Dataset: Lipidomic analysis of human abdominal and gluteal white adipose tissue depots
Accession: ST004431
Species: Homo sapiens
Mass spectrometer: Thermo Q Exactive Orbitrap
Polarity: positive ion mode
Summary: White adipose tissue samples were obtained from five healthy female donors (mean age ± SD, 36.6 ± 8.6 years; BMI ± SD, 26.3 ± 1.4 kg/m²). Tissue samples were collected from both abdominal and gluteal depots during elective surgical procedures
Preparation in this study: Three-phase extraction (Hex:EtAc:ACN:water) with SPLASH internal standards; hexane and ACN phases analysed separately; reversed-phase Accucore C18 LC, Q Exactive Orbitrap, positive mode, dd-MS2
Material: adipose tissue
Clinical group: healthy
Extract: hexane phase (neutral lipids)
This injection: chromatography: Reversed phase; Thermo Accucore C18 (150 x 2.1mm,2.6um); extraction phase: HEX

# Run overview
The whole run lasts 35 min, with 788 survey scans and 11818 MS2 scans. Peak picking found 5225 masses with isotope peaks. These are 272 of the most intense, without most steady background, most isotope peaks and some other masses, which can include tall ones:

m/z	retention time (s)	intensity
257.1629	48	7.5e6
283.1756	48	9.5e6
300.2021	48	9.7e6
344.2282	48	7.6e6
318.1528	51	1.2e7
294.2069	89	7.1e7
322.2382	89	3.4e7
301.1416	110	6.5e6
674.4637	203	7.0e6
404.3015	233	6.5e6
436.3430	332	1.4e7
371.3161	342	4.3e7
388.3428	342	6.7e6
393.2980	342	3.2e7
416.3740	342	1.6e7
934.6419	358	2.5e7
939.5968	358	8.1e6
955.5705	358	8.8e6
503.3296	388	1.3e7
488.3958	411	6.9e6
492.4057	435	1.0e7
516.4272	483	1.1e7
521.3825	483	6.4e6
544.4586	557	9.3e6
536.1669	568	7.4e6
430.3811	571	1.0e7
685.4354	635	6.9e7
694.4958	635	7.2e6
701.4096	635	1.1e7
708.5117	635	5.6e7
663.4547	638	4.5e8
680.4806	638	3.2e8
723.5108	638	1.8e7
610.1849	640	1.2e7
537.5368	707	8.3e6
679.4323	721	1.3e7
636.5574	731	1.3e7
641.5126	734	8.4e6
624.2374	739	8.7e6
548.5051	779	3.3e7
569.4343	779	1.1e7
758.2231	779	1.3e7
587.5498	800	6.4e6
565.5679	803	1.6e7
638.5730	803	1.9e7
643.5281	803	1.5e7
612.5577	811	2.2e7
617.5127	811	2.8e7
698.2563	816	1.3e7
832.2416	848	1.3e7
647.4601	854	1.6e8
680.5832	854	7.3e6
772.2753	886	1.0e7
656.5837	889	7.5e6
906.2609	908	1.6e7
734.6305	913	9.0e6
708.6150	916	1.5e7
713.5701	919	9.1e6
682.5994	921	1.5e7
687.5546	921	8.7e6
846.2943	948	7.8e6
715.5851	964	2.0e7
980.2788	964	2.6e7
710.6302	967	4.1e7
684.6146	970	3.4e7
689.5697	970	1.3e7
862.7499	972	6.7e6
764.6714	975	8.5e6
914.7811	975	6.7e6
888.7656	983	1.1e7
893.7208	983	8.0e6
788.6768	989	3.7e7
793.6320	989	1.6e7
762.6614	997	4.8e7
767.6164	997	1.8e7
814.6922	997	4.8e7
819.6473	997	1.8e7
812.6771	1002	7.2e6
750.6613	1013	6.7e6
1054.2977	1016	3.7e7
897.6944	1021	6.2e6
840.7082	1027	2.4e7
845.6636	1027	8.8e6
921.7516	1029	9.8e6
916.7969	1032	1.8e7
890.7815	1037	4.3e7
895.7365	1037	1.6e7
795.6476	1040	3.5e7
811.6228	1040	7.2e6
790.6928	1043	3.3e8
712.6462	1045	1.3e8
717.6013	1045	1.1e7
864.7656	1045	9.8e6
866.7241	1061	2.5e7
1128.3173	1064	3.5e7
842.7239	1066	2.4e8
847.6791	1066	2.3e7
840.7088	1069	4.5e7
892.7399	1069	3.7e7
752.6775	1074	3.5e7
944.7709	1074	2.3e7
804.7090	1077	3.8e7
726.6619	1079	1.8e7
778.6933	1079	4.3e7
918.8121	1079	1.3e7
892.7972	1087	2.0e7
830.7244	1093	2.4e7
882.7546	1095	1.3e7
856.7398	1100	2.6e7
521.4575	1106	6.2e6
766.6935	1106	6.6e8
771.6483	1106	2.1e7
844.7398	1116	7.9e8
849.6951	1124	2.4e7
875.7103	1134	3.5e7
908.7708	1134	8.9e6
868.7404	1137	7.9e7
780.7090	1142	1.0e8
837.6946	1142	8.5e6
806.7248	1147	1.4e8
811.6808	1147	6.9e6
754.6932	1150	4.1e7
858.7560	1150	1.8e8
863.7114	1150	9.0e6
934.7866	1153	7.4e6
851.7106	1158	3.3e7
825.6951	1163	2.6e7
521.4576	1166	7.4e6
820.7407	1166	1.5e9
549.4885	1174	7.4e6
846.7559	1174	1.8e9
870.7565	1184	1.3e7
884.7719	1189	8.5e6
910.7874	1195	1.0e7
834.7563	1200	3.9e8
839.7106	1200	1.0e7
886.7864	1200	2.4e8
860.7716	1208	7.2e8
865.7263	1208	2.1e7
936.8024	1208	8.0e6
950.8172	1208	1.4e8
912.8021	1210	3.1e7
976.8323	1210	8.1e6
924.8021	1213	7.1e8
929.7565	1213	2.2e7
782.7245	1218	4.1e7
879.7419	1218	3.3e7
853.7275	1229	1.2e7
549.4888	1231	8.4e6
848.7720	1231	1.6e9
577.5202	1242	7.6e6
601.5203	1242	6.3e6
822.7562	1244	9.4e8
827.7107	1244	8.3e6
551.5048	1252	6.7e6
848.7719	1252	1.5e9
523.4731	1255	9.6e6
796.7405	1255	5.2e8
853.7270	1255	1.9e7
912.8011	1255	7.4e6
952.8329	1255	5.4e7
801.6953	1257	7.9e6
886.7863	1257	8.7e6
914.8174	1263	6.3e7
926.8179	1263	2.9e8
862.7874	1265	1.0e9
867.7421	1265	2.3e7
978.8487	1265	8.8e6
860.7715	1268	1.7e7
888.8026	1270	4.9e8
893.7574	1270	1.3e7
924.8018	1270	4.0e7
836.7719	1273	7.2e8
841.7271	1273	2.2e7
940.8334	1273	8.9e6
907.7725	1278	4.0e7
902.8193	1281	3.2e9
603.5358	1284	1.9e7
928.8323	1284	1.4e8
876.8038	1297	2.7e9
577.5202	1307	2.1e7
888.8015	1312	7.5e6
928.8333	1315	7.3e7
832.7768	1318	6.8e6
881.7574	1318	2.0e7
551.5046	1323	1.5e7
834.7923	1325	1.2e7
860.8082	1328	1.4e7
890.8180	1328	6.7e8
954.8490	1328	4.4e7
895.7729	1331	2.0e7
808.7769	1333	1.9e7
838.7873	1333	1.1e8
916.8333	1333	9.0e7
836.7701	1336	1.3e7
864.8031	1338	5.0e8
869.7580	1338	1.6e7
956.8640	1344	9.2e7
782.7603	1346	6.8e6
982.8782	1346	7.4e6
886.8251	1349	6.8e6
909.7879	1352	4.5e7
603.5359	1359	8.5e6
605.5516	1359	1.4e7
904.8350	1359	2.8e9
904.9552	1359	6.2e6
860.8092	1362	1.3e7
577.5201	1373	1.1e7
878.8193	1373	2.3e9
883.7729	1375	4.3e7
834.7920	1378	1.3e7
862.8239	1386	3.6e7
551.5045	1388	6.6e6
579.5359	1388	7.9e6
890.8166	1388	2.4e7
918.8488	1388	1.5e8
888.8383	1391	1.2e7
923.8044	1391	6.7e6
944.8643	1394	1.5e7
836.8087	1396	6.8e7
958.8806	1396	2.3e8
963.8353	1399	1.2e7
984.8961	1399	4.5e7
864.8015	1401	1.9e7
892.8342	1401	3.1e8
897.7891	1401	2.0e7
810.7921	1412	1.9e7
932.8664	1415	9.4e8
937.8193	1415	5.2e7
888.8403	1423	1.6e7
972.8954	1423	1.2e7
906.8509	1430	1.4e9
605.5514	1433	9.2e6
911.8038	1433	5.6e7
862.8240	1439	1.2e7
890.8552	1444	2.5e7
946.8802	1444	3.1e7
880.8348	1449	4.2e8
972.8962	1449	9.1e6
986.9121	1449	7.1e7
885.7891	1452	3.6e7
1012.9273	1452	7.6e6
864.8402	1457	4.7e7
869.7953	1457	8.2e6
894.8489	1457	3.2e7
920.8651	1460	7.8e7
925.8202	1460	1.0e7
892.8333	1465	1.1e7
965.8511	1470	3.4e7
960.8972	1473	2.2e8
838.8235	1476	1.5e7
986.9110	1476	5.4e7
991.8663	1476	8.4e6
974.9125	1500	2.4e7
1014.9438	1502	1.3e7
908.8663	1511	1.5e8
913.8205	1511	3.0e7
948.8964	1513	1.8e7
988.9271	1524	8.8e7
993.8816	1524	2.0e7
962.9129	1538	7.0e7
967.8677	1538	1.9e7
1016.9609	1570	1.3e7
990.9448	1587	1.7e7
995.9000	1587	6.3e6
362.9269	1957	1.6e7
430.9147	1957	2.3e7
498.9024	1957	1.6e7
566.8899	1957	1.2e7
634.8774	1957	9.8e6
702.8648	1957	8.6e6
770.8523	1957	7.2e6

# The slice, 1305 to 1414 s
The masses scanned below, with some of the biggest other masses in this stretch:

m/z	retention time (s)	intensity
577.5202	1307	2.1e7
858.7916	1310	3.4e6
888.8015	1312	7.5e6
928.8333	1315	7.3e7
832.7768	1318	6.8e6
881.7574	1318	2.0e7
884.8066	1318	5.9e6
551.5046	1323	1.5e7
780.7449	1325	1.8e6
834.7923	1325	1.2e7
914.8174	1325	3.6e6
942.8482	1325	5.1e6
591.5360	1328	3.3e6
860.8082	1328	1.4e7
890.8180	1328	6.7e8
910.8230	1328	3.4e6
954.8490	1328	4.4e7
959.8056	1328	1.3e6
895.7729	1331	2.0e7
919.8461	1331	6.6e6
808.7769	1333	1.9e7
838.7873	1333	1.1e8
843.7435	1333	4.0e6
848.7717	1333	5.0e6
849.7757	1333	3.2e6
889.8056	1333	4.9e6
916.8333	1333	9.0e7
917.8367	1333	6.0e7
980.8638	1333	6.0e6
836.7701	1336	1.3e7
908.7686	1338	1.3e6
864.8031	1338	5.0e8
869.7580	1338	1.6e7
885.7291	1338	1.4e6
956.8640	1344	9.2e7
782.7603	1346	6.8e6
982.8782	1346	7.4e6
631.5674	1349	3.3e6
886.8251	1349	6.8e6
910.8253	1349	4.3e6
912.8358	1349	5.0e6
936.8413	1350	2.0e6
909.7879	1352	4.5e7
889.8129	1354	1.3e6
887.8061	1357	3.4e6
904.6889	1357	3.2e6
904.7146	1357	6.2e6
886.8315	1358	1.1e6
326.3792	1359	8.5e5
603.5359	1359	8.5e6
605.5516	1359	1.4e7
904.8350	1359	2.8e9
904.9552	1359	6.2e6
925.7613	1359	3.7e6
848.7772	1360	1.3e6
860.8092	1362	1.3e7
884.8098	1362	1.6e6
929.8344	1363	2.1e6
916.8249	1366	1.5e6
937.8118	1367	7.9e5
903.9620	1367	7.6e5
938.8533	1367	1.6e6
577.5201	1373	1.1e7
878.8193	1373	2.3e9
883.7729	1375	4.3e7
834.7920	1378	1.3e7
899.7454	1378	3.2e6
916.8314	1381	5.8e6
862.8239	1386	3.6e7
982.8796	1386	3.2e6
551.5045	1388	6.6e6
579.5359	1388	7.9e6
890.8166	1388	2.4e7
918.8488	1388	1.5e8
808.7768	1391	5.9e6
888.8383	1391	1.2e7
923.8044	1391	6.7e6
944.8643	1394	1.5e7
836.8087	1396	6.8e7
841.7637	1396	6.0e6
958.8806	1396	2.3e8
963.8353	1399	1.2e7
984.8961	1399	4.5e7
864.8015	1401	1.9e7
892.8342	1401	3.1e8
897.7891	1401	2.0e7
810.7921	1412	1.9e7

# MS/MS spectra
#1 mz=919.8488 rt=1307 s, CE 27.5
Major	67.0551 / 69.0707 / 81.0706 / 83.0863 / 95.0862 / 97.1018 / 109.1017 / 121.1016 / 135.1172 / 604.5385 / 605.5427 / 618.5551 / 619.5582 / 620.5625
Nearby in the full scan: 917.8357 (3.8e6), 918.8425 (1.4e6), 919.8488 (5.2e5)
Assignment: Ion formula C57H111N2O6+; adduct and structure open. Another ion of the same compound would help confirm this. Confidence 0.95.
Assigned peaks: 67.0551 = C5H7+; 69.0707 = C5H9+; 81.0706 = C6H9+; 83.0863 = C6H11+; 95.0862 = C7H11+; 97.1018 = C7H13+; 109.1017 = C8H13+; 605.5427 = C38H71NO4+•; 619.5582 = C39H73NO4+•; 620.5625 = C39H74NO4+

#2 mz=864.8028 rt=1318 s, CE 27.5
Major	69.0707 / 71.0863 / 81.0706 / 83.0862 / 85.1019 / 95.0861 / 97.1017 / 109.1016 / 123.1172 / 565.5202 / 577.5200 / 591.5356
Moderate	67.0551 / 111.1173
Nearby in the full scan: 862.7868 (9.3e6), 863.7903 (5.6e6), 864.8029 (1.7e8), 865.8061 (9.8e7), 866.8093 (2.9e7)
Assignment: triacylglycerol; TG 51:1; C54H102O6; [M+NH4]+.
Assigned peaks: 67.0551 = C5H7+; 69.0707 = C5H9+; 71.0863 = C5H11+; 81.0706 = C6H9+; 83.0862 = C6H11+; 85.1019 = C6H13+; 95.0861 = C7H11+; 97.1017 = C7H13+; 109.1016 = C8H13+; 111.1173 = C8H15+; 565.5202 = C36H69O4+; 577.5200 = C37H69O4+; 591.5356 = C38H71O4+

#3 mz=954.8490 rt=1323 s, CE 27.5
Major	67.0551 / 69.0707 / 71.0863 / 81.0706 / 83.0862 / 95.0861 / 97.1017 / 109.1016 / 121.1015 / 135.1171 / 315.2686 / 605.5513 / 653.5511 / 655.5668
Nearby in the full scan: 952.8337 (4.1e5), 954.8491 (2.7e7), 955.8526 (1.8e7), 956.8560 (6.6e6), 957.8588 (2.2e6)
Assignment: Lipid: TG 58:5 (C61H108O6, [M+NH4]+).
Assigned peaks: 67.0551 = C5H7+; 69.0707 = C5H9+; 71.0863 = C5H11+; 81.0706 = C6H9+; 83.0862 = C6H11+; 95.0861 = C7H11+; 97.1017 = C7H13+; 109.1016 = C8H13+; 315.2686 = C22H35O+; 605.5513 = C39H73O4+; 653.5511 = C43H73O4+; 655.5668 = C43H75O4+

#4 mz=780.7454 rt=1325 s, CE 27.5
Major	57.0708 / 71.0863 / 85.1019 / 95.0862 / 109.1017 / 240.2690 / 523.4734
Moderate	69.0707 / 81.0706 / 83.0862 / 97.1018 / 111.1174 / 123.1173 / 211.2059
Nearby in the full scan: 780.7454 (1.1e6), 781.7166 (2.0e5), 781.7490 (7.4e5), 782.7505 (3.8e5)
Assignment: Ion formula C49H98NO5+; adduct and structure open. Confidence 0.94.
Assigned peaks: 57.0708 = C4H9+; 69.0707 = C5H9+; 71.0863 = C5H11+; 81.0706 = C6H9+; 83.0862 = C6H11+; 85.1019 = C6H13+; 95.0862 = C7H11+; 97.1018 = C7H13+; 109.1017 = C8H13+; 111.1174 = C8H15+; 211.2059 = C14H27O+; 240.2690 = C16H34N+; 523.4734 = C33H63O4+

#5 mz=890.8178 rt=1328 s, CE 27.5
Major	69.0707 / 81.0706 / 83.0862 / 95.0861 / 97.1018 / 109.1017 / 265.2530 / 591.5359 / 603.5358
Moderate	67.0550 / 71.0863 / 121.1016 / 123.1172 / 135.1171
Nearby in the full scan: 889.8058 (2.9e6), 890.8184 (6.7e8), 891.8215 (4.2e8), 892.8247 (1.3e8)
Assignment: Level 3: TG 53:2 | C56H104O6 | [M+NH4]+.
Assigned peaks: 67.0550 = C5H7+; 69.0707 = C5H9+; 71.0863 = C5H11+; 81.0706 = C6H9+; 83.0862 = C6H11+; 95.0861 = C7H11+; 97.1018 = C7H13+; 109.1017 = C8H13+; 265.2530 = C18H33O+; 591.5359 = C38H71O4+; 603.5358 = C39H71O4+

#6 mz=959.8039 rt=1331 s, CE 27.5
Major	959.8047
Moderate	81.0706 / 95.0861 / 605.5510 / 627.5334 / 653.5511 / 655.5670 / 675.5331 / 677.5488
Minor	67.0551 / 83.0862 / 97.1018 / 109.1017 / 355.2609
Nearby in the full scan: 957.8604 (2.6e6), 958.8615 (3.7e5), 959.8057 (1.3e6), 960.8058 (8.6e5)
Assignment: Elutes with scan 3, and the two masses fit one molecule, C61H108O6, as [M+NH4]+ there and [M+Na]+ here. That would make the ion C61H108NaO6+.
Assigned peaks: 67.0551 = C5H7+; 81.0706 = C6H9+; 83.0862 = C6H11+; 95.0861 = C7H11+; 97.1018 = C7H13+; 109.1017 = C8H13+; 627.5334 = C39H72NaO4+; 675.5331 = C43H72NaO4+; 677.5488 = C43H74NaO4+; 959.8047 = precursor

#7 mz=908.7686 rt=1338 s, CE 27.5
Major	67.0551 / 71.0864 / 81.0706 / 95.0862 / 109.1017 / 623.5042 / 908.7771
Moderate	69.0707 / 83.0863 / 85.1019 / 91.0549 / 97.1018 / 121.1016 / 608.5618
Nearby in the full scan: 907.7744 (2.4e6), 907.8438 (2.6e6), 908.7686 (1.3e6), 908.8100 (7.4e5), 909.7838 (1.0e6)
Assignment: By mass alone: 109.1017 C8H13+, 97.1018 C7H13+, 95.0862 C7H11+, 91.0549 C7H7+, 85.1019 C6H13+, 83.0863 C6H11+, 81.0706 C6H9+, 71.0864 C5H11+, 69.0707 C5H9+, 67.0551 C5H7+. Commonly read as 91.0549 (benzyl or tropylium), though other structures fit.

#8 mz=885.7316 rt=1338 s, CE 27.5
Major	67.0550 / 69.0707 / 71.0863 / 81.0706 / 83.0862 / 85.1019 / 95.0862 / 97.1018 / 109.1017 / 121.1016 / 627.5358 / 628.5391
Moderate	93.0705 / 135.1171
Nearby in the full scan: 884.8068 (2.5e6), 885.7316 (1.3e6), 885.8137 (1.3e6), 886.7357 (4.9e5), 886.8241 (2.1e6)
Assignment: This mass peaks at the same time as that of scan 2, and the two masses fit one molecule, C54H102O6, as [M+NH4]+ there and [M+K]+ here. The ion is then C54H102KO6+.
Assigned peaks: 67.0550 = C5H7+; 69.0707 = C5H9+; 71.0863 = C5H11+; 81.0706 = C6H9+; 83.0862 = C6H11+; 85.1019 = C6H13+; 93.0705 = C7H9+; 95.0862 = C7H11+; 97.1018 = C7H13+; 109.1017 = C8H13+

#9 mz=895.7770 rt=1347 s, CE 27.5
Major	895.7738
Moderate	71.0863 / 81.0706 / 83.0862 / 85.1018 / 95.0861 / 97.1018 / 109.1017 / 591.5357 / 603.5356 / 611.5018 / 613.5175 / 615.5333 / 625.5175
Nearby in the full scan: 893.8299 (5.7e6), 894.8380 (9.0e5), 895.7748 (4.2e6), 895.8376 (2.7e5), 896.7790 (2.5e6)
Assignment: This mass peaks at the same time as that of scan 5, and together they fit one molecule, C56H104O6, as [M+NH4]+ there and [M+Na]+ here. So this ion is probably C56H104NaO6+.
Assigned peaks: 71.0863 = C5H11+; 81.0706 = C6H9+; 83.0862 = C6H11+; 85.1018 = C6H13+; 95.0861 = C7H11+; 97.1018 = C7H13+; 109.1017 = C8H13+; 611.5018 = C38H68NaO4+; 613.5175 = C38H70NaO4+; 615.5333 = C38H72NaO4+; 625.5175 = C39H70NaO4+; 895.7738 = precursor

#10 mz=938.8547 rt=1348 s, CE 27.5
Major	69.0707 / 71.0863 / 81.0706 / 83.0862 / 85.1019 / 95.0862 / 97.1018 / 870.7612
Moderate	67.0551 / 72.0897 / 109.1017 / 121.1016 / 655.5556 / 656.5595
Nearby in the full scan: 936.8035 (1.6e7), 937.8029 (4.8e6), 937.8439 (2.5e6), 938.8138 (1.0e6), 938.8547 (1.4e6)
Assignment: Ion formula C61H112NO5+; adduct and structure open. Another ion of the same compound would help confirm this. Confidence 0.93.
Assigned peaks: 67.0551 = C5H7+; 69.0707 = C5H9+; 71.0863 = C5H11+; 81.0706 = C6H9+; 83.0862 = C6H11+; 85.1019 = C6H13+; 95.0862 = C7H11+; 97.1018 = C7H13+; 109.1017 = C8H13+; 655.5556 = C42H73NO4+•

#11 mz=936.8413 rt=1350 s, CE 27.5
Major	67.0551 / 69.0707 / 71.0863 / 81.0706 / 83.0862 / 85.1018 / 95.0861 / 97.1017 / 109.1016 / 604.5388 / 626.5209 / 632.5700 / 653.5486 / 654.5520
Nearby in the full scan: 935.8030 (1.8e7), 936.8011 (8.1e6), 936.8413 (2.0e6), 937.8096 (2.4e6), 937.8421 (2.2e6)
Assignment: Best ion formula, uncertain: C61H110NO5+. Another ion of the same compound would help confirm this. Confidence 0.72. The spectrum may be mixed.
Assigned peaks: 67.0551 = C5H7+; 69.0707 = C5H9+; 71.0863 = C5H11+; 81.0706 = C6H9+; 83.0862 = C6H11+; 85.1018 = C6H13+; 95.0861 = C7H11+; 97.1017 = C7H13+; 109.1016 = C8H13+

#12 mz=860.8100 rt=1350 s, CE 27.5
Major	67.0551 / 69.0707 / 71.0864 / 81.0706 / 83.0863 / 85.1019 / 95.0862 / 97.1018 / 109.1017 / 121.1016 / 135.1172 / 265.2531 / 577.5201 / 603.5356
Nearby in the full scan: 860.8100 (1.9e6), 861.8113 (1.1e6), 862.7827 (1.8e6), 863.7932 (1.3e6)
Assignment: Likely formula C55H102O5 ([M+NH4]+, ion C55H106NO5+). Confidence 0.81.
Assigned peaks: 67.0551 = C5H7+; 69.0707 = C5H9+; 71.0864 = C5H11+; 81.0706 = C6H9+; 83.0863 = C6H11+; 85.1019 = C6H13+; 95.0862 = C7H11+; 97.1018 = C7H13+; 109.1017 = C8H13+; 265.2531 = C18H33O+; 577.5201 = C37H69O4+; 603.5356 = C39H71O4+

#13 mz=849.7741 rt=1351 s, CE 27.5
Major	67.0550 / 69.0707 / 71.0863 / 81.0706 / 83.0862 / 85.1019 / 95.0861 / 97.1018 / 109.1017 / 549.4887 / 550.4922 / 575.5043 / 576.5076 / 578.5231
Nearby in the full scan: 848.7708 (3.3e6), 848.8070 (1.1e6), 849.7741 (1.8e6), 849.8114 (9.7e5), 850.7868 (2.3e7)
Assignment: Ion formula C53H102NO6+; adduct and structure open. The selected precursor is its M+1 isotope peak. Confidence 0.98.

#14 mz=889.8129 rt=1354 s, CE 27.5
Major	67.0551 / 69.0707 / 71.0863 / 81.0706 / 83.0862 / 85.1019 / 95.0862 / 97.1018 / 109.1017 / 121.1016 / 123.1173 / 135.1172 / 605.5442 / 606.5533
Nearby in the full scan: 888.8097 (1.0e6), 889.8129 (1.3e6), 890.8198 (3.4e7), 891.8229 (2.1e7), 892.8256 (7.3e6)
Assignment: Best ion formula, uncertain: C57H107O6+.

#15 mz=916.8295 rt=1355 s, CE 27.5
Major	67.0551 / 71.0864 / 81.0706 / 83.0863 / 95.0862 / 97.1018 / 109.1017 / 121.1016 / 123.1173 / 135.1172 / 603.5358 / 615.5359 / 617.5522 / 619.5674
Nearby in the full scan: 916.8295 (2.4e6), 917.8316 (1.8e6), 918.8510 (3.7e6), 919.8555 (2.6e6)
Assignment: Best ion formula, uncertain: C58H108NO6+.

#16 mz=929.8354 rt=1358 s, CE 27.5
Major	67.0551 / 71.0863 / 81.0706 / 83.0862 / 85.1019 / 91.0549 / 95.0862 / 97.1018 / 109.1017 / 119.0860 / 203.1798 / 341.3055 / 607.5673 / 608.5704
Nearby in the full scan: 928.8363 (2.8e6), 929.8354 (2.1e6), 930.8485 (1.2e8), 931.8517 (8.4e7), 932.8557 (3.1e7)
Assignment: Best ion formula, uncertain: C59H110NO6+.

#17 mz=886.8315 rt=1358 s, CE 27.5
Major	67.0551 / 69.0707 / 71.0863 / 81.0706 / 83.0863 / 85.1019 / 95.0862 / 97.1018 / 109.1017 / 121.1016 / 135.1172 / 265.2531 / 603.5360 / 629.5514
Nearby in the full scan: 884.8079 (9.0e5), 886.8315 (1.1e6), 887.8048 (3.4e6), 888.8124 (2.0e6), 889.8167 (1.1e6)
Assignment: By mass alone: 109.1017 C8H13+, 97.1018 C7H13+, 95.0862 C7H11+, 85.1019 C6H13+, 83.0863 C6H11+, 81.0706 C6H9+, 71.0863 C5H11+, 69.0707 C5H9+, 67.0551 C5H7+.

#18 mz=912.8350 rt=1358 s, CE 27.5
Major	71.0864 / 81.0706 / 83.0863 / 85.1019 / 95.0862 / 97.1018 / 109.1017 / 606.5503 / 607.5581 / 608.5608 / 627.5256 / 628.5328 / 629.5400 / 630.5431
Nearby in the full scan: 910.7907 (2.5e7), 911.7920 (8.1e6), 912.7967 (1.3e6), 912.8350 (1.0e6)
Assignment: By mass alone: 109.1017 C8H13+, 97.1018 C7H13+, 95.0862 C7H11+, 85.1019 C6H13+, 83.0863 C6H11+, 81.0706 C6H9+, 71.0864 C5H11+. The spectrum may be mixed.

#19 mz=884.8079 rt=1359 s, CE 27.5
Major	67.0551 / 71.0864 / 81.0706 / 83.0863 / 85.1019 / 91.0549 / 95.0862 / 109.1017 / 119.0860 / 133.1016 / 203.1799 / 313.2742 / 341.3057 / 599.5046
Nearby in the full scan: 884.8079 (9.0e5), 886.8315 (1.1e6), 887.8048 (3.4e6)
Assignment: Ion formula C57H106NO5+; adduct and structure open. Another ion of the same compound would help confirm this. Confidence 0.95.
Assigned peaks: 67.0551 = C5H7+; 71.0864 = C5H11+; 81.0706 = C6H9+; 83.0863 = C6H11+; 85.1019 = C6H13+; 91.0549 = C7H7+; 95.0862 = C7H11+; 109.1017 = C8H13+; 119.0860 = C9H11+; 133.1016 = C10H13+; 203.1799 = C15H23+; 313.2742 = C19H37O3+; 341.3057 = C21H41O3+; 599.5046 = C39H67O4+

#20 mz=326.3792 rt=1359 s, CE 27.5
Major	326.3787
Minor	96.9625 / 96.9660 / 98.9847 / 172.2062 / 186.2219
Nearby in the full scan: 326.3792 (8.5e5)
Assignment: Best ion formula, uncertain: C22H48N+.

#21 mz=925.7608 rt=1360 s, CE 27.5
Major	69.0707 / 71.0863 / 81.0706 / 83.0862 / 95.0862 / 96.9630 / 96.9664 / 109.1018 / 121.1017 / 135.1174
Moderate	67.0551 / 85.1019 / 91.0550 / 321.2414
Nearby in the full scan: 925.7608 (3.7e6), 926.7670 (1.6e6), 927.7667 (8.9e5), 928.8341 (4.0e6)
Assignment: Ion formula C57H106KO6+; adduct and structure open. Another ion of the same compound would help confirm this. Confidence 0.96.
Assigned peaks: 67.0551 = C5H7+; 69.0707 = C5H9+; 71.0863 = C5H11+; 81.0706 = C6H9+; 83.0862 = C6H11+; 85.1019 = C6H13+; 91.0550 = C7H7+; 95.0862 = C7H11+; 109.1018 = C8H13+

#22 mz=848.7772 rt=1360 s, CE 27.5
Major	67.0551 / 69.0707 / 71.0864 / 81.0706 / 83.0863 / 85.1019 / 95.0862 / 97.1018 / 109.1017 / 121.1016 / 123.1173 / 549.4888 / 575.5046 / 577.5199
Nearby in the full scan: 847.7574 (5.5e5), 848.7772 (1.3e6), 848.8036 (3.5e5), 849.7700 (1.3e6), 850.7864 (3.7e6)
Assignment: By mass alone: 109.1017 C8H13+, 97.1018 C7H13+, 95.0862 C7H11+, 85.1019 C6H13+, 83.0863 C6H11+, 81.0706 C6H9+, 71.0864 C5H11+, 69.0707 C5H9+, 67.0551 C5H7+.

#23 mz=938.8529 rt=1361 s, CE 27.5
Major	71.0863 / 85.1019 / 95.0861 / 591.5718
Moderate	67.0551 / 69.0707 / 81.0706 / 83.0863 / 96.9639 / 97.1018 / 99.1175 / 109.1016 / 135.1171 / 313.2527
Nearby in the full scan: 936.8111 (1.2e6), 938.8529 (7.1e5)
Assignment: Best ion formula, uncertain: C61H112NO5+. Another ion of the same compound would help confirm this. Confidence 0.75.
Assigned peaks: 67.0551 = C5H7+; 69.0707 = C5H9+; 71.0863 = C5H11+; 81.0706 = C6H9+; 83.0863 = C6H11+; 85.1019 = C6H13+; 95.0861 = C7H11+; 97.1018 = C7H13+; 99.1175 = C7H15+; 109.1016 = C8H13+; 591.5718 = C39H75O3+

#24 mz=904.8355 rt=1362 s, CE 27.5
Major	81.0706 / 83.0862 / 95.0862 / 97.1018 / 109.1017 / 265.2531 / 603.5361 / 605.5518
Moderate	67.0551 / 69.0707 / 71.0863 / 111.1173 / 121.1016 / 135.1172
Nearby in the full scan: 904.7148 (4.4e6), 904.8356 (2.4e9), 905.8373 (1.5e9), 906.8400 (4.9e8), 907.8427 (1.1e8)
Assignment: Elutes with scan 21, and together they fit one molecule, C57H106O6, as [M+K]+ there and [M+NH4]+ here. triacylglycerol; TG 54:2; C57H106O6; [M+NH4]+.
Assigned peaks: 67.0551 = C5H7+; 69.0707 = C5H9+; 71.0863 = C5H11+; 81.0706 = C6H9+; 83.0862 = C6H11+; 95.0862 = C7H11+; 97.1018 = C7H13+; 109.1017 = C8H13+; 111.1173 = C8H15+; 265.2531 = C18H33O+; 603.5361 = C39H71O4+; 605.5518 = C39H73O4+

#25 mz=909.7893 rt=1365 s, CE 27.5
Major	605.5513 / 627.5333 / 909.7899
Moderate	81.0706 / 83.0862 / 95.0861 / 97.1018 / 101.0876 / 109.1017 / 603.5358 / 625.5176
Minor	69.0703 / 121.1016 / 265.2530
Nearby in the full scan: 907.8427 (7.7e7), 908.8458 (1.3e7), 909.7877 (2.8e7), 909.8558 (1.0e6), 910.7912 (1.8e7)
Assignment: Likely formula C57H106O6 ([M+Na]+, ion C57H106NaO6+). Confidence 0.88. Likely class: Glycerolipids.
Assigned peaks: 69.0703 = C5H9+; 81.0706 = C6H9+; 83.0862 = C6H11+; 95.0861 = C7H11+; 97.1018 = C7H13+; 109.1017 = C8H13+; 265.2530 = C18H33O+; 625.5176 = C39H70NaO4+; 627.5333 = C39H72NaO4+; 909.7899 = precursor

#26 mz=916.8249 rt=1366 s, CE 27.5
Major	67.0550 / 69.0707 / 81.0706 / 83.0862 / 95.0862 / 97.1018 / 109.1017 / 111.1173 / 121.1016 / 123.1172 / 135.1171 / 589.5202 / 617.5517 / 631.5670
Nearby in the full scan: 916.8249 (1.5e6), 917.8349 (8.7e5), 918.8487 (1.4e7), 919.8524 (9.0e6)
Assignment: By mass alone: 111.1173 C8H15+, 109.1017 C8H13+, 97.1018 C7H13+, 95.0862 C7H11+, 83.0862 C6H11+, 81.0706 C6H9+, 69.0707 C5H9+, 67.0550 C5H7+.

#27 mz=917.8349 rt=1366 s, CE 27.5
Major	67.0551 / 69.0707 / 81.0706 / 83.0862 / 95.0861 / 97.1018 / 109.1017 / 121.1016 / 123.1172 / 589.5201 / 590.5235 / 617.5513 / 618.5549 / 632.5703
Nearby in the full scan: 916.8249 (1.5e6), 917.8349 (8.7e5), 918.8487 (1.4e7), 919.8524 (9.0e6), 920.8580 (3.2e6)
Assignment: Best ion formula, uncertain: C58H110NO6+.

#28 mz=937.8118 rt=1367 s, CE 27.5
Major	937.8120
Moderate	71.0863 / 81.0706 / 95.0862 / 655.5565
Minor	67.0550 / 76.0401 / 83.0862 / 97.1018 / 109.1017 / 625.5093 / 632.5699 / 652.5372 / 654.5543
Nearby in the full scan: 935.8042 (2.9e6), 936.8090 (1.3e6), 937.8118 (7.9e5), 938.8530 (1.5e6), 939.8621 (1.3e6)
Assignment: Best ion formula, uncertain: C59H108NaO6+. The selected precursor is its M+2 isotope peak.

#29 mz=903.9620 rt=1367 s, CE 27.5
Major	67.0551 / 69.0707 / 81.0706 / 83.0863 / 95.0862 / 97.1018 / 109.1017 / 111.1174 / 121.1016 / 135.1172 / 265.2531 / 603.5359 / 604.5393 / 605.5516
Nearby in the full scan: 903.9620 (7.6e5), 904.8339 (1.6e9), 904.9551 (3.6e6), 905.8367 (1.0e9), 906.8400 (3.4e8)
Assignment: By mass alone: 111.1174 C8H15+, 109.1017 C8H13+, 97.1018 C7H13+, 95.0862 C7H11+, 83.0863 C6H11+, 81.0706 C6H9+, 69.0707 C5H9+, 67.0551 C5H7+. The spectrum may be mixed.

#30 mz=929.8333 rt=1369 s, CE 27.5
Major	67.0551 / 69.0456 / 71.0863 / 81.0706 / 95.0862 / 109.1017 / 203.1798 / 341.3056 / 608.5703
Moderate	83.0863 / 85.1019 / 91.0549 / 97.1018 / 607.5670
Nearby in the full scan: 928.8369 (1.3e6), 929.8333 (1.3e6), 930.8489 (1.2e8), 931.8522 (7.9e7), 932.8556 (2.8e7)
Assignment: Ion formula C59H110NO6+; adduct and structure open. The selected precursor is its M+1 isotope peak. Confidence 0.97.

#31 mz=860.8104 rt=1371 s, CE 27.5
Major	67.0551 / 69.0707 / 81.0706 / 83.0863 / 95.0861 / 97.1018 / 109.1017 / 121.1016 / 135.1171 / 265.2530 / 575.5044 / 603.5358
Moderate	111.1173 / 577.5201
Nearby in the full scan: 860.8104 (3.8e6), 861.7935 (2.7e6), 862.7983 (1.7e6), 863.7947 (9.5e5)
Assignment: Likely formula C55H102O5 ([M+NH4]+, ion C55H106NO5+). Confidence 0.82.
Assigned peaks: 67.0551 = C5H7+; 69.0707 = C5H9+; 81.0706 = C6H9+; 83.0863 = C6H11+; 95.0861 = C7H11+; 97.1018 = C7H13+; 109.1017 = C8H13+; 111.1173 = C8H15+; 265.2530 = C18H33O+; 575.5044 = C37H67O4+; 577.5201 = C37H69O4+; 603.5358 = C39H71O4+

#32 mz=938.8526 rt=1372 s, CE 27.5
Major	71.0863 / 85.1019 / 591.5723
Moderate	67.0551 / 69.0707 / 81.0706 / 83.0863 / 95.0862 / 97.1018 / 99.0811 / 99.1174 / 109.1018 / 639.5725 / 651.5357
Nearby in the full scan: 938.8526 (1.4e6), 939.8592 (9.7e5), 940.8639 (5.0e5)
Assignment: Best ion formula, uncertain: C61H112NO5+. Another ion of the same compound would help confirm this. Confidence 0.86.
Assigned peaks: 67.0551 = C5H7+; 69.0707 = C5H9+; 71.0863 = C5H11+; 81.0706 = C6H9+; 83.0863 = C6H11+; 85.1019 = C6H13+; 95.0862 = C7H11+; 97.1018 = C7H13+; 99.0811 = C6H11O+; 99.1174 = C7H15+; 109.1018 = C8H13+; 591.5723 = C39H75O3+; 639.5725 = C43H75O3+

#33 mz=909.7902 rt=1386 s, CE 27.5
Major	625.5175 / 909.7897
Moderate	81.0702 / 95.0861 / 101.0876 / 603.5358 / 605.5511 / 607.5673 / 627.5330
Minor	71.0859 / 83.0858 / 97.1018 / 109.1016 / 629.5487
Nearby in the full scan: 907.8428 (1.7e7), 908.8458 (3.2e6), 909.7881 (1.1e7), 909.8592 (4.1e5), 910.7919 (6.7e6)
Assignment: Likely formula C57H106O6 ([M+Na]+, ion C57H106NaO6+). Confidence 0.92.
Assigned peaks: 71.0859 = C5H11+; 81.0702 = C6H9+; 83.0858 = C6H11+; 95.0861 = C7H11+; 97.1018 = C7H13+; 109.1016 = C8H13+; 625.5175 = C39H70NaO4+; 627.5330 = C39H72NaO4+; 629.5487 = C39H74NaO4+; 909.7897 = precursor

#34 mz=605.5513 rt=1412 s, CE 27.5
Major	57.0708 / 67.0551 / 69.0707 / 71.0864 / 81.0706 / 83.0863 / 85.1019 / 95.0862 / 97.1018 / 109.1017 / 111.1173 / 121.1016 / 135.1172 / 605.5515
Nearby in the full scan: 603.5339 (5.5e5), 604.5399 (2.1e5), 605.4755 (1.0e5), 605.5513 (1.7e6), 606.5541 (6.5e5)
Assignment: This mass peaks at the same time as that of scan 24, which has this ion among its fragments, so it may be a piece formed before the scan. Without that clue: Likely formula C39H74O5 ([M+H-H2O]+, ion C39H73O4+). Confidence 0.96.
Assigned peaks: 57.0708 = C4H9+; 67.0551 = C5H7+; 69.0707 = C5H9+; 71.0864 = C5H11+; 81.0706 = C6H9+; 83.0863 = C6H11+; 85.1019 = C6H13+; 95.0862 = C7H11+; 97.1018 = C7H13+; 109.1017 = C8H13+; 111.1173 = C8H15+; 605.5515 = precursor

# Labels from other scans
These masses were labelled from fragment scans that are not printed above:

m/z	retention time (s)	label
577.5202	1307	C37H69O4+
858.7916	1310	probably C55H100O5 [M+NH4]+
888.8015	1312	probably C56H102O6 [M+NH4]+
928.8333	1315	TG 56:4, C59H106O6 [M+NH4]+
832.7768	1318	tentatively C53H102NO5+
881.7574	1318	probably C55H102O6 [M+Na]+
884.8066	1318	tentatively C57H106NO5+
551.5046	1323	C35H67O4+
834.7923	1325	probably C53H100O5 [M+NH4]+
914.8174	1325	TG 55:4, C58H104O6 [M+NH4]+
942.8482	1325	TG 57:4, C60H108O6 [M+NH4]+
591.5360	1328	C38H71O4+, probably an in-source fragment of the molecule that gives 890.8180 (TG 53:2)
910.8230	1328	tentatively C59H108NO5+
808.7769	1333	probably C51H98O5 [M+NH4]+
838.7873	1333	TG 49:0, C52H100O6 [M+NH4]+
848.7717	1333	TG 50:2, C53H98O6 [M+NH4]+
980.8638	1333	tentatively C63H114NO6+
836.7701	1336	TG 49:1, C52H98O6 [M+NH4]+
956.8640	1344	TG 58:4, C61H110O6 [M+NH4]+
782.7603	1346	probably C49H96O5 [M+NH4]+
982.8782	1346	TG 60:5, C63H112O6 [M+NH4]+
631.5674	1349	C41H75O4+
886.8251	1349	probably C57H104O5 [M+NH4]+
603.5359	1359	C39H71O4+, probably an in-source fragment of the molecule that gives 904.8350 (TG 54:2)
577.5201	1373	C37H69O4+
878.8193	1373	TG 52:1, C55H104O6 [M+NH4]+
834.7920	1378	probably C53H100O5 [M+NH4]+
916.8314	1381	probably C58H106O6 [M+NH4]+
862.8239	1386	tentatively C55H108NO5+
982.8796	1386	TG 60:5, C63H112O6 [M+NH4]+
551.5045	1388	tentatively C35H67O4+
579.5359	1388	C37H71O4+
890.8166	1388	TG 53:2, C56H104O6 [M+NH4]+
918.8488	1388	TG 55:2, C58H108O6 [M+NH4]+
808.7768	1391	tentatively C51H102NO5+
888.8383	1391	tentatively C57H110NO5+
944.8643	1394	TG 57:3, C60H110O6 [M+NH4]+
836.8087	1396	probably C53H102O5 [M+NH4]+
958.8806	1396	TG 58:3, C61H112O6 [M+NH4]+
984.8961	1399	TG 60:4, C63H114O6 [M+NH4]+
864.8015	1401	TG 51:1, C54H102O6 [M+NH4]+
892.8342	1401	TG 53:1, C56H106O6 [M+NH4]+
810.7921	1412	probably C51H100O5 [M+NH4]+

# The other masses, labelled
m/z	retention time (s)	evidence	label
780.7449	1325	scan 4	C49H98NO5+
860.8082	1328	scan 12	probably C55H102O5 [M+NH4]+
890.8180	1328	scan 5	TG 53:2, C56H104O6 [M+NH4]+
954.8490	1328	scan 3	TG 58:5, C61H108O6 [M+NH4]+
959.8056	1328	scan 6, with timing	probably [M+Na]+ of the molecule that gives 954.8490 (TG 58:5)
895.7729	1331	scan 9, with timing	probably [M+Na]+ of the molecule that gives 890.8180 (TG 53:2)
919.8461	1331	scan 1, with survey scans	probably an isotope peak of 916.8333, and not the ion that its scan alone suggests
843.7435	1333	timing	probably [M+Na]+ of the molecule that gives 838.7873 (TG 49:0)
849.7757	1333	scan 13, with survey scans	probably an isotope peak of 848.7717
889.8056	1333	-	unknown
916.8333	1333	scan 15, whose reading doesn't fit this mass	unknown
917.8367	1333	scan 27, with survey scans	probably an isotope peak of 916.8333
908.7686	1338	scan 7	unknown
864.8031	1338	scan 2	TG 51:1, C54H102O6 [M+NH4]+
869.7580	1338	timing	probably [M+Na]+ of the molecule that gives 864.8031 (TG 51:1)
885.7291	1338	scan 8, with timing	probably [M+K]+ of the molecule that gives 864.8031 (TG 51:1)
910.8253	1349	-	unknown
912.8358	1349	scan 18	unknown
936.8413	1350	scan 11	tentatively C61H110NO5+ (the spectrum may be mixed)
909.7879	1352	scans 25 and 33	probably C57H106O6 [M+Na]+
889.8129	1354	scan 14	perhaps an isotope peak of C57H107O6+
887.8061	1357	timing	probably [M+H]+ of the molecule that gives 904.8350 (TG 54:2)
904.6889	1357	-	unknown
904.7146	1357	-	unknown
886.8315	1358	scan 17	unknown
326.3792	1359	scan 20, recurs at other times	tentatively C22H48N+ (perhaps background, or a peak's tail)
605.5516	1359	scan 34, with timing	C39H73O4+, probably an in-source fragment of the molecule that gives 904.8350 (TG 54:2)
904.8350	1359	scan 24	TG 54:2, C57H106O6 [M+NH4]+
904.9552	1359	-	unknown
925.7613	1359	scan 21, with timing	probably [M+K]+ of the molecule that gives 904.8350 (TG 54:2)
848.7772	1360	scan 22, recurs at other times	unknown (perhaps background, or a peak's tail)
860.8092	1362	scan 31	probably C55H102O5 [M+NH4]+
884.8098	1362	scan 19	probably C57H106NO5+
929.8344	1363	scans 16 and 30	perhaps an isotope peak of C59H110NO6+
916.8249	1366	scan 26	unknown
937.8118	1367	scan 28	perhaps an isotope peak of C59H108NaO6+
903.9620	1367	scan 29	unknown
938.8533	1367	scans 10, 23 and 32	probably C61H112NO5+
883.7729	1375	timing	probably [M+Na]+ of the molecule that gives 878.8193 (TG 52:1)
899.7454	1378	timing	probably [M+K]+ of the molecule that gives 878.8193 (TG 52:1)
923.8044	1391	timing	probably [M+Na]+ of the molecule that gives 918.8488 (TG 55:2)
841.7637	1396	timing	probably [M+Na]+ of the molecule that gives 836.8087 (C53H102O5)
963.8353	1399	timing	probably [M+Na]+ of the molecule that gives 958.8806 (TG 58:3)
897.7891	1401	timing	probably [M+Na]+ of the molecule that gives 892.8342 (TG 53:1)

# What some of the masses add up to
- At 1328 s, 3 masses probably come from one molecule, TG 53:2 (C56H104O6): 890.8180 [M+NH4]+, 895.7729 [M+Na]+ and 591.5360 fragment.
- At 1328 s, 2 masses probably come from one molecule, TG 58:5 (C61H108O6): 954.8490 [M+NH4]+ and 959.8056 [M+Na]+.
- At 1333 s, 2 masses probably come from one molecule, TG 49:0 (C52H100O6): 838.7873 [M+NH4]+ and 843.7435 [M+Na]+.
- At 1338 s, 3 masses probably come from one molecule, TG 51:1 (C54H102O6): 864.8031 [M+NH4]+, 869.7580 [M+Na]+ and 885.7291 [M+K]+.
- At 1359 s, 5 masses probably come from one molecule, TG 54:2 (C57H106O6): 904.8350 [M+NH4]+, 887.8061 [M+H]+, 925.7613 [M+K]+, 603.5359 fragment and 605.5516 fragment.
- At 1373 s, 3 masses probably come from one molecule, TG 52:1 (C55H104O6): 878.8193 [M+NH4]+, 883.7729 [M+Na]+ and 899.7454 [M+K]+.
- At 1388 s, 2 masses probably come from one molecule, TG 55:2 (C58H108O6): 918.8488 [M+NH4]+ and 923.8044 [M+Na]+.
- At 1396 s, 2 masses probably come from one molecule, TG 58:3 (C61H112O6): 958.8806 [M+NH4]+ and 963.8353 [M+Na]+.
- At 1396 s, 2 masses probably come from one molecule, C53H102O5: 836.8087 [M+NH4]+ and 841.7637 [M+Na]+.
- At 1401 s, 2 masses probably come from one molecule, TG 53:1 (C56H106O6): 892.8342 [M+NH4]+ and 897.7891 [M+Na]+.